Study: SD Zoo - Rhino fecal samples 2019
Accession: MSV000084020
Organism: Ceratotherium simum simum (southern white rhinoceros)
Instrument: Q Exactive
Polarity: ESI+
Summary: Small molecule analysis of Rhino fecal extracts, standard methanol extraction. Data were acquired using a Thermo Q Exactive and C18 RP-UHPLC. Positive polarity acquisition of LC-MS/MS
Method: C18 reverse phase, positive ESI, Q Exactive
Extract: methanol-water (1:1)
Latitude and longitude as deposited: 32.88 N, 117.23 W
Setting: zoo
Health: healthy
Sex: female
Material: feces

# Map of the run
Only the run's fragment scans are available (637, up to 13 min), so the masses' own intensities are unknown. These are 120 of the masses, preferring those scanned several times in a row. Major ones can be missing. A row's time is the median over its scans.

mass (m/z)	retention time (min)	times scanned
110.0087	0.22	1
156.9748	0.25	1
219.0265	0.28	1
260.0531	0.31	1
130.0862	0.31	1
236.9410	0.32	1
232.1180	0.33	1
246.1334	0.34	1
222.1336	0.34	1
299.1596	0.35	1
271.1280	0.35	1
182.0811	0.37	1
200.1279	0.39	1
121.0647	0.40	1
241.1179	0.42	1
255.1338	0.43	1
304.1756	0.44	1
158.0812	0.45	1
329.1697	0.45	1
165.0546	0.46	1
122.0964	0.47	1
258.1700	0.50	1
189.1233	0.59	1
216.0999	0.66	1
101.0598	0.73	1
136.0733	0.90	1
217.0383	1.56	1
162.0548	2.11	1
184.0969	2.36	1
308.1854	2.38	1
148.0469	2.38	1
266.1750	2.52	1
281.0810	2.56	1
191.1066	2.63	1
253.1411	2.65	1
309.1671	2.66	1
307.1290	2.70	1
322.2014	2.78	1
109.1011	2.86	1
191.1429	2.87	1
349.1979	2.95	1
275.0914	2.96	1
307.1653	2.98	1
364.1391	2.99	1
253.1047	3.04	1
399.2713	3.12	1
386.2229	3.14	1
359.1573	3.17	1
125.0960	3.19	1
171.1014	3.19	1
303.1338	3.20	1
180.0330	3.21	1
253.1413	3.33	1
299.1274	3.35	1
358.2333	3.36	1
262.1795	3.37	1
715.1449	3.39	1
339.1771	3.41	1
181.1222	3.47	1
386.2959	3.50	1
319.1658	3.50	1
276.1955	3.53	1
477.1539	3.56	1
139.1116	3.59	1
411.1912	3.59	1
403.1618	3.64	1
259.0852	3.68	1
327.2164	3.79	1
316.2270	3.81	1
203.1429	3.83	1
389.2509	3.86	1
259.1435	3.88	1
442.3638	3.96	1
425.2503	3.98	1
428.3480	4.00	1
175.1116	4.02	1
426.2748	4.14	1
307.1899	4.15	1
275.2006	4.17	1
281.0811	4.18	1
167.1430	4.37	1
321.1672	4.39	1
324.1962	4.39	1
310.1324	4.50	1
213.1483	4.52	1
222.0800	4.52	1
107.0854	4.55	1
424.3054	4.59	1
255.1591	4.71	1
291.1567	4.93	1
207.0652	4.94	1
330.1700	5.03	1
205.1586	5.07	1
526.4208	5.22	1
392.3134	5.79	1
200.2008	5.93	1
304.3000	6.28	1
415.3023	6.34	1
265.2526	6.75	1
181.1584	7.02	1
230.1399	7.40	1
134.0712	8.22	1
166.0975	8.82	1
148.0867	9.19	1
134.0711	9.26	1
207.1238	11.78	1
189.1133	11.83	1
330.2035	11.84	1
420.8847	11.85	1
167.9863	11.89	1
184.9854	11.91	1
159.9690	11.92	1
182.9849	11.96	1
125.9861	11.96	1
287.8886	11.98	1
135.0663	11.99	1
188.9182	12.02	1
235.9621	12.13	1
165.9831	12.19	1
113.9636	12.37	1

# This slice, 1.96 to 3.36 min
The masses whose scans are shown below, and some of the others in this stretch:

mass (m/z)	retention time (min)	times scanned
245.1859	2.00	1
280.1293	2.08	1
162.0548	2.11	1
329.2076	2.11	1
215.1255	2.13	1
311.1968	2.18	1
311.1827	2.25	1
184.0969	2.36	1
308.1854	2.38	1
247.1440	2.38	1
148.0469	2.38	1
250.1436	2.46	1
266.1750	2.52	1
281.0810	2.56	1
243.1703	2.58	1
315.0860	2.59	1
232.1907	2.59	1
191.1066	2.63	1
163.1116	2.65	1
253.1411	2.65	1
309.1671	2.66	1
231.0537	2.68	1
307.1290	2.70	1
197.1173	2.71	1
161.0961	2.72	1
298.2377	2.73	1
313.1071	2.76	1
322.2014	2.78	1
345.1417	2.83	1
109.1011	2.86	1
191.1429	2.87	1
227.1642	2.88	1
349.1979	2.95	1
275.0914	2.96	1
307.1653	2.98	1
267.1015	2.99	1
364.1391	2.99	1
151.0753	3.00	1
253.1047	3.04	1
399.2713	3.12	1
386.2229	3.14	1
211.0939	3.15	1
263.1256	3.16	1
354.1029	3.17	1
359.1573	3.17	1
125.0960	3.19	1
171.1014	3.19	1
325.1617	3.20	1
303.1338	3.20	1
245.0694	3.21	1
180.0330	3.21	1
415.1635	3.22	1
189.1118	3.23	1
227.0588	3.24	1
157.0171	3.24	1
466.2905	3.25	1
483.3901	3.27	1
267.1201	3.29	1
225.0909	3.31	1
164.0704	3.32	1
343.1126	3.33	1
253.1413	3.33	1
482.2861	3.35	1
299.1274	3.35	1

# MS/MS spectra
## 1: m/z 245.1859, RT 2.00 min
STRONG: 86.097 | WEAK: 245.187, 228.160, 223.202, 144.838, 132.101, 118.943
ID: C12H25N2O3+; most likely C12H24N2O3 as [M+H]+. No structure assigned. Class: Carboxylic acids and derivatives.
Assigned peaks: m/z 245.187 C12H25N2O3+ precursor; m/z 228.160 C12H22NO3+ loss of NH3; m/z 132.101 C6H14NO2+; m/z 86.097 C5H12N+

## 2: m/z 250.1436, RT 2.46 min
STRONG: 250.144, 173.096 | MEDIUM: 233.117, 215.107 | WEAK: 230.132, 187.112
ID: The ion is C14H20NO3+.
Assigned peaks: m/z 250.144 C14H20NO3+ precursor; m/z 233.117 C14H17O3+ loss of NH3; m/z 215.107 C14H15O2+ loss of H2O + NH3; m/z 187.112 C13H15O+ loss of CH5NO2; m/z 173.096 C12H13O+ loss of C2H7NO2

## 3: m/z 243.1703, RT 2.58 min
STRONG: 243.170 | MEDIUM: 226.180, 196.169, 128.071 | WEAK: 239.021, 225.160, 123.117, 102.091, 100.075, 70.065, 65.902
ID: The ion is C12H23N2O3+.
Assigned peaks: m/z 243.170 C12H23N2O3+ precursor; m/z 225.160 C12H21N2O2+ loss of H2O; m/z 128.071 C6H10NO2+; m/z 123.117 C9H15+; m/z 102.091 C5H12NO+; m/z 100.075 C5H10NO+; m/z 70.065 C4H8N+

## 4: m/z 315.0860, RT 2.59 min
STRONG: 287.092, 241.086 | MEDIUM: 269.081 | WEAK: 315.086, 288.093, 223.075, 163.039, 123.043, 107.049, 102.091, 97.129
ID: The ion is C17H15O6+.
Assigned peaks: m/z 315.086 C17H15O6+ precursor; m/z 287.092 C16H15O5+ loss of CO; m/z 269.081 C16H13O4+ loss of CH2O2; m/z 241.086 C15H13O3+ loss of C2H2O3; m/z 223.075 C15H11O2+ loss of C2H4O4; m/z 163.039 C9H7O3+; m/z 123.043 C7H7O2+; m/z 107.049 C7H7O+

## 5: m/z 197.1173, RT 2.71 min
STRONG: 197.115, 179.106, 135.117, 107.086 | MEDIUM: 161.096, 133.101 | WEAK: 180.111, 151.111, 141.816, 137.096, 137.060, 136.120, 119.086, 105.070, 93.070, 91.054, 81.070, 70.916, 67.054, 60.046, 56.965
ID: [M+H]+, C11H16O3, CC1(C)CC(O)CC2(C)OC(=O)C=C12, Loliolide [level 2]. Compound class: Benzofurans.
Assigned peaks: m/z 179.106 C11H15O2+ loss of H2O; m/z 161.096 C11H13O+ loss of 2 H2O; m/z 151.111 C10H15O+ loss of CH2O2; m/z 137.096 C9H13O+ loss of C2H4O2; m/z 137.060 C8H9O2+ loss of C3H8O; m/z 135.117 C10H15+ loss of CH2O3; m/z 133.101 C10H13+ loss of CH2O2 + H2O; m/z 119.086 C9H11+ loss of C2H6O3; m/z 107.086 C8H11+ loss of C3H6O3; m/z 105.070 C8H9+ loss of C3H8O3; m/z 93.070 C7H9+; m/z 91.054 C7H7+; m/z 81.070 C6H9+

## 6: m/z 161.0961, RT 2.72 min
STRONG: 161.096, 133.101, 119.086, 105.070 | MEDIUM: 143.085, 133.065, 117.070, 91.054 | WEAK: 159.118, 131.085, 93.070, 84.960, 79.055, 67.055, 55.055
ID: Elutes with scan 5, and together they fit one molecule, C11H16O3, as [M+H]+ there and [M+H-2H2O]+ here. That would make the ion C11H13O+.
Assigned peaks: m/z 161.096 C11H13O+ precursor; m/z 143.085 C11H11+ loss of H2O; m/z 133.101 C10H13+ loss of CO; m/z 133.065 C9H9O+ loss of C2H4; m/z 131.085 C10H11+ loss of CH2O; m/z 119.086 C9H11+ loss of C2H2O; m/z 117.070 C9H9+ loss of C2H4O; m/z 105.070 C8H9+ loss of C3H4O; m/z 93.070 C7H9+ loss of C4H4O; m/z 91.054 C7H7+ loss of C4H6O; m/z 79.055 C6H7+ loss of C5H6O; m/z 67.055 C5H7+ loss of C6H6O; m/z 55.055 C4H7+

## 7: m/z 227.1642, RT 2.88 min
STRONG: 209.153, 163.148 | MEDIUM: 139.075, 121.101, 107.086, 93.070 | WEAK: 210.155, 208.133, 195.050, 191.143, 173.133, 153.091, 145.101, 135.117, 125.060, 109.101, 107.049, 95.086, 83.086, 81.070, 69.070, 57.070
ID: C13H23O3+; most likely C13H22O3 as [M+H]+. No structure assigned.
Assigned peaks: m/z 209.153 C13H21O2+ loss of H2O; m/z 191.143 C13H19O+ loss of 2 H2O; m/z 173.133 C13H17+ loss of 3 H2O; m/z 163.148 C12H19+ loss of CH2O2 + H2O; m/z 153.091 C9H13O2+ loss of C4H10O; m/z 145.101 C11H13+; m/z 139.075 C8H11O2+ loss of C5H12O; m/z 135.117 C10H15+ loss of C3H8O3; m/z 125.060 C7H9O2+; m/z 121.101 C9H13+; m/z 109.101 C8H13+; m/z 107.086 C8H11+; m/z 107.049 C7H7O+; m/z 95.086 C7H11+; m/z 93.070 C7H9+; m/z 83.086 C6H11+; m/z 81.070 C6H9+; m/z 69.070 C5H9+; m/z 57.070 C4H9+

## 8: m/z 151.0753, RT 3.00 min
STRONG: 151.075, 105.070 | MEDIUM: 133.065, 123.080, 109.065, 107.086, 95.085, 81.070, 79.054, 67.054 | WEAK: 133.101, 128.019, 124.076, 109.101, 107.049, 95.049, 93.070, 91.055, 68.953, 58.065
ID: The ion is C9H11O2+.
Chance of each structure for C9H12O3 [M+H-H2O]+: 4-(cyclopenten-1-yl)-4-oxobutanoic acid, O=C(O)CCC(=O)C1=CCCC1 (0.12); 3-(4-oxocyclohex-2-en-1-yl)propanoic acid, O=C(O)CCC1C=CC(=O)CC1 (0.08); none of these (0.80)
Assigned peaks: m/z 151.075 C9H11O2+ precursor; m/z 133.065 C9H9O+ loss of H2O; m/z 123.080 C8H11O+ loss of CO; m/z 109.065 C7H9O+ loss of C2H2O; m/z 107.086 C8H11+ loss of CO2; m/z 107.049 C7H7O+ loss of C2H4O; m/z 105.070 C8H9+ loss of CH2O2; m/z 95.085 C7H11+ loss of C2O2; m/z 95.049 C6H7O+ loss of C3H4O; m/z 93.070 C7H9+ loss of C2H2O2; m/z 91.055 C7H7+ loss of C2H4O2; m/z 81.070 C6H9+ loss of C3H2O2; m/z 79.054 C6H7+ loss of C3H4O2; m/z 67.054 C5H7+ loss of C4H4O2

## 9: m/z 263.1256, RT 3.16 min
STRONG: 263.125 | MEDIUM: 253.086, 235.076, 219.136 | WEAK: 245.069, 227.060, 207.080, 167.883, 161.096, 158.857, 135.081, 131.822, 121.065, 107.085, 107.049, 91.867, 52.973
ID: Ion formula probably C13H20NaO4+. This scan alone may not settle the call.

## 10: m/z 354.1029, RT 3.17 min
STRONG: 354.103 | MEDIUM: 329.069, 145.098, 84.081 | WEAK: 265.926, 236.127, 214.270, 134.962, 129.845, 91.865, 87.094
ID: By mass alone: 145.098 C6H13N2O2+, 84.081 C5H10N+.

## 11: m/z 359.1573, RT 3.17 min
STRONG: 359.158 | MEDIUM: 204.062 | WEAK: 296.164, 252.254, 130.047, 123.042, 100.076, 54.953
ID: Ion formula probably C17H24N2NaO5+. This scan alone may not settle the call.
Assigned peaks: m/z 359.158 C17H24N2NaO5+ precursor; m/z 204.062 C9H11NNaO3+; m/z 130.047 C3H9NNaO3+; m/z 123.042 C5H8NaO2+; m/z 100.076 C5H10NO+

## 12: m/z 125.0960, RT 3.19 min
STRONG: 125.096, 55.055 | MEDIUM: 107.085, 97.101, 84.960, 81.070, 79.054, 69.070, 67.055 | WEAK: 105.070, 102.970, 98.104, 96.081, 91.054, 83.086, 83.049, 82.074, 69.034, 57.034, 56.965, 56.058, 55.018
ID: C8H13O+; most likely C8H12O as [M+H]+. No structure assigned.
Assigned peaks: m/z 125.096 C8H13O+ precursor; m/z 107.085 C8H11+ loss of H2O; m/z 97.101 C7H13+ loss of CO; m/z 83.086 C6H11+ loss of C2H2O; m/z 83.049 C5H7O+ loss of C3H6; m/z 81.070 C6H9+ loss of C2H4O; m/z 79.054 C6H7+ loss of C2H6O; m/z 69.070 C5H9+ loss of C3H4O; m/z 69.034 C4H5O+ loss of C4H8; m/z 67.055 C5H7+ loss of C3H6O; m/z 55.055 C4H7+ loss of C4H6O; m/z 55.018 C3H3O+ loss of C5H10

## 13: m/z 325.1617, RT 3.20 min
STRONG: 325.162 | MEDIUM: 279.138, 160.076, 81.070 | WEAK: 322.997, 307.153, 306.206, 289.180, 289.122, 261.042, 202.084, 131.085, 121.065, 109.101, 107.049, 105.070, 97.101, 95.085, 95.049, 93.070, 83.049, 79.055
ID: Ion formula probably C15H26NaO6+. This scan alone may not settle the call.
Assigned peaks: m/z 325.162 C15H26NaO6+ precursor; m/z 131.085 C10H11+; m/z 121.065 C8H9O+; m/z 109.101 C8H13+; m/z 107.049 C7H7O+; m/z 105.070 C8H9+; m/z 97.101 C7H13+; m/z 95.085 C7H11+; m/z 95.049 C6H7O+; m/z 93.070 C7H9+; m/z 83.049 C5H7O+; m/z 81.070 C6H9+; m/z 79.055 C6H7+

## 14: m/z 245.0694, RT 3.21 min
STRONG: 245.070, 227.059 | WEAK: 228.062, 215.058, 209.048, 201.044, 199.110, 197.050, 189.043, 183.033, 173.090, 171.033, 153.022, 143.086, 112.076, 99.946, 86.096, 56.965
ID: Likely metal adduct ion.

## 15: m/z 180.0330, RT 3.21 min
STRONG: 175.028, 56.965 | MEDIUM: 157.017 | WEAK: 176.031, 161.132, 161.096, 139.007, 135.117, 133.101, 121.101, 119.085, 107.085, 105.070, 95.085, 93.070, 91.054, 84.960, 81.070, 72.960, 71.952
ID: Reads as calcium adduct ion (CaC7H10NO2+).

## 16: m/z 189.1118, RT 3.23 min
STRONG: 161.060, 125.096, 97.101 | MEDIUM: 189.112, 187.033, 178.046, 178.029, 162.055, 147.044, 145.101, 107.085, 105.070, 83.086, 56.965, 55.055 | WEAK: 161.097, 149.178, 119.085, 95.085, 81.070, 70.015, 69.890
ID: C9H17O4+; most likely C9H16O4 as [M+H]+. No structure assigned.

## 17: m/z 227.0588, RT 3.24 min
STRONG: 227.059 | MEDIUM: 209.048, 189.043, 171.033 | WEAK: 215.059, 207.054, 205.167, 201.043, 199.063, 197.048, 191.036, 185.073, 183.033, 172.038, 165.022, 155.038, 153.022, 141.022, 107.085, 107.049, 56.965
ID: Likely metal adduct ion.

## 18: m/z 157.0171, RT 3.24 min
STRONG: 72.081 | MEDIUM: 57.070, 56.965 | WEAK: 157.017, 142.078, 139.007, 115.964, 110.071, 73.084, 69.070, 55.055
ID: Likely inorganic or metal-containing ion. This scan alone may not settle the call.

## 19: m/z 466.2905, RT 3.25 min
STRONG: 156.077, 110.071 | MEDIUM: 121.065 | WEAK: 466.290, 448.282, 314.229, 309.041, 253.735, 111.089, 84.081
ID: C24H40N3O6+; most likely C24H39N3O6 as [M+H]+. No structure assigned. Class: Carboxylic acids and derivatives.
Assigned peaks: m/z 466.290 C24H40N3O6+ precursor; m/z 448.282 C24H38N3O5+ loss of H2O; m/z 156.077 C6H10N3O2+; m/z 121.065 C8H9O+; m/z 110.071 C5H8N3+; m/z 84.081 C5H10N+

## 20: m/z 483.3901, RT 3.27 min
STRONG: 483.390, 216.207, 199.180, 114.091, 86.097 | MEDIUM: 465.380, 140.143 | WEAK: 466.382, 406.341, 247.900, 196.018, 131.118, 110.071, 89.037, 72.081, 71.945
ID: C26H51N4O4+; most likely C26H50N4O4 as [M+H]+. No structure assigned.
Assigned peaks: m/z 483.390 C26H51N4O4+ precursor; m/z 465.380 C26H49N4O3+ loss of H2O; m/z 216.207 C11H26N3O+; m/z 199.180 C11H23N2O+; m/z 140.143 C9H18N+; m/z 131.118 C6H15N2O+; m/z 114.091 C6H12NO+; m/z 110.071 C5H8N3+; m/z 86.097 C5H12N+; m/z 72.081 C4H10N+

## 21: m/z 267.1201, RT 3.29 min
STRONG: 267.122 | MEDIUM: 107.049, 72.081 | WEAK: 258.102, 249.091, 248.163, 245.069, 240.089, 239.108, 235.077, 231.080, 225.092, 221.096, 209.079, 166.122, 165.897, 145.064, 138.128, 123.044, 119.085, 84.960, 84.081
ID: By mass alone: 84.081 C5H10N+.

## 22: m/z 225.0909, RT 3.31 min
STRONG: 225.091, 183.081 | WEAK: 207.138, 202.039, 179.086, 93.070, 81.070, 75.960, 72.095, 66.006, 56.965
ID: The ion is C15H13O2+. Possibly formed in the source.
Assigned peaks: m/z 225.091 C15H13O2+ precursor; m/z 183.081 C13H11O+ loss of C2H2O; m/z 179.086 C14H11+ loss of CH2O2; m/z 93.070 C7H9+

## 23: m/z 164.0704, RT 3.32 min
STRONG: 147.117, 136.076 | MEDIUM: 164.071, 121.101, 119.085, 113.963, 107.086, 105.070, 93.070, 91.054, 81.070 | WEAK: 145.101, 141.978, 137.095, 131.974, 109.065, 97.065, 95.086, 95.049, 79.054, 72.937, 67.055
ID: Ion formula probably C9H10NO2+.
Assigned peaks: m/z 164.071 C9H10NO2+ precursor; m/z 136.076 C8H10NO+ loss of CO; m/z 109.065 C7H9O+ loss of C2HNO; m/z 105.070 C8H9+ loss of CHNO2; m/z 97.065 C6H9O+ loss of C3HNO; m/z 95.049 C6H7O+ loss of C3H3NO; m/z 93.070 C7H9+ loss of C2HNO2; m/z 91.054 C7H7+ loss of C2H3NO2; m/z 81.070 C6H9+ loss of C3HNO2; m/z 79.054 C6H7+ loss of C3H3NO2; m/z 67.055 C5H7+ loss of C4H3NO2

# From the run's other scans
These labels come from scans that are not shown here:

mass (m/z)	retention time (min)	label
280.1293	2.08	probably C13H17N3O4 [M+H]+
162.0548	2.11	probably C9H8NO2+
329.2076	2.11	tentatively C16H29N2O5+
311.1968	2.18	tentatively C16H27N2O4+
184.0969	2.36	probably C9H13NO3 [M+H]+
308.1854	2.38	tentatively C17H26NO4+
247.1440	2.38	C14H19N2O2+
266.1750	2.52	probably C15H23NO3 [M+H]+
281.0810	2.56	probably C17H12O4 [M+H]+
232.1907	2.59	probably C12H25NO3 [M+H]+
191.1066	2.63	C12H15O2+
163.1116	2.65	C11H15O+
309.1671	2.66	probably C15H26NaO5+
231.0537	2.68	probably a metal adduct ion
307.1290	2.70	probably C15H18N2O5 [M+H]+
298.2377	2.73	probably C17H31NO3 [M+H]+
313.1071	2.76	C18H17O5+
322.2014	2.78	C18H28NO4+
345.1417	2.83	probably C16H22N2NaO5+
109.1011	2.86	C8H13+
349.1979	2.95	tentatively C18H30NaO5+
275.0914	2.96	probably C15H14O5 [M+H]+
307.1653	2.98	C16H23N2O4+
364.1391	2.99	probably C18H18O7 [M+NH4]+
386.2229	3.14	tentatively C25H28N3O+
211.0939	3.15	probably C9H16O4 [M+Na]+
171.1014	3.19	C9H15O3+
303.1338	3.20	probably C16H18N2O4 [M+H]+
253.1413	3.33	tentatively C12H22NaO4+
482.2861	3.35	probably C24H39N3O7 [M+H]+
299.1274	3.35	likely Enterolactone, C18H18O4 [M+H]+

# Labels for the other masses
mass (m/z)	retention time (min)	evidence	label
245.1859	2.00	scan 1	probably C12H24N2O3 [M+H]+
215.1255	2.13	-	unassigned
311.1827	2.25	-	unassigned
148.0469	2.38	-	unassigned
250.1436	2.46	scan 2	C14H20NO3+
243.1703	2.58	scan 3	C12H23N2O3+
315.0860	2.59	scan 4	C17H15O6+
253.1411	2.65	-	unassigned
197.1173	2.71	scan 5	putatively Loliolide, C11H16O3 [M+H]+
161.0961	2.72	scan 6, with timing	probably [M+H-2H2O]+ of the molecule that gives 197.1173 (putatively Loliolide)
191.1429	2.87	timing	probably [M+H-2H2O]+ of the molecule that gives 227.1642 (C13H22O3)
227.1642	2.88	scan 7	probably C13H22O3 [M+H]+
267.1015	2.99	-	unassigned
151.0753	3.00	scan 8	C9H11O2+
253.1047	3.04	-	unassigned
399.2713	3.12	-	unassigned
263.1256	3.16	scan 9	tentatively C13H20NaO4+
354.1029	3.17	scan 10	unassigned
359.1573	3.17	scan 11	tentatively C17H24N2NaO5+
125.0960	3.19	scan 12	probably C8H12O [M+H]+
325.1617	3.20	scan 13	tentatively C15H26NaO6+
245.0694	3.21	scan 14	probably a metal adduct ion
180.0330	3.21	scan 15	probably a calcium adduct ion
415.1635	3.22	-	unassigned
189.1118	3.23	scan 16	probably C9H16O4 [M+H]+
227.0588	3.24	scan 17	probably a metal adduct ion
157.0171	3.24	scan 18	probably an inorganic or metal-containing ion
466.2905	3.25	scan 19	probably C24H39N3O6 [M+H]+
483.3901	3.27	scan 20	probably C26H50N4O4 [M+H]+
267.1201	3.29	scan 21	unassigned
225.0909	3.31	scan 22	C15H13O2+
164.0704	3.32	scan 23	tentatively C9H10NO2+
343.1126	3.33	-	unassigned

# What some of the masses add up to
- At 2.71 min, 2 masses probably come from one molecule, putatively Loliolide (C11H16O3): 197.1173 [M+H]+ and 161.0961 [M+H-2H2O]+.
- At 2.88 min, 2 masses probably come from one molecule, C13H22O3: 227.1642 [M+H]+ and 191.1429 [M+H-2H2O]+.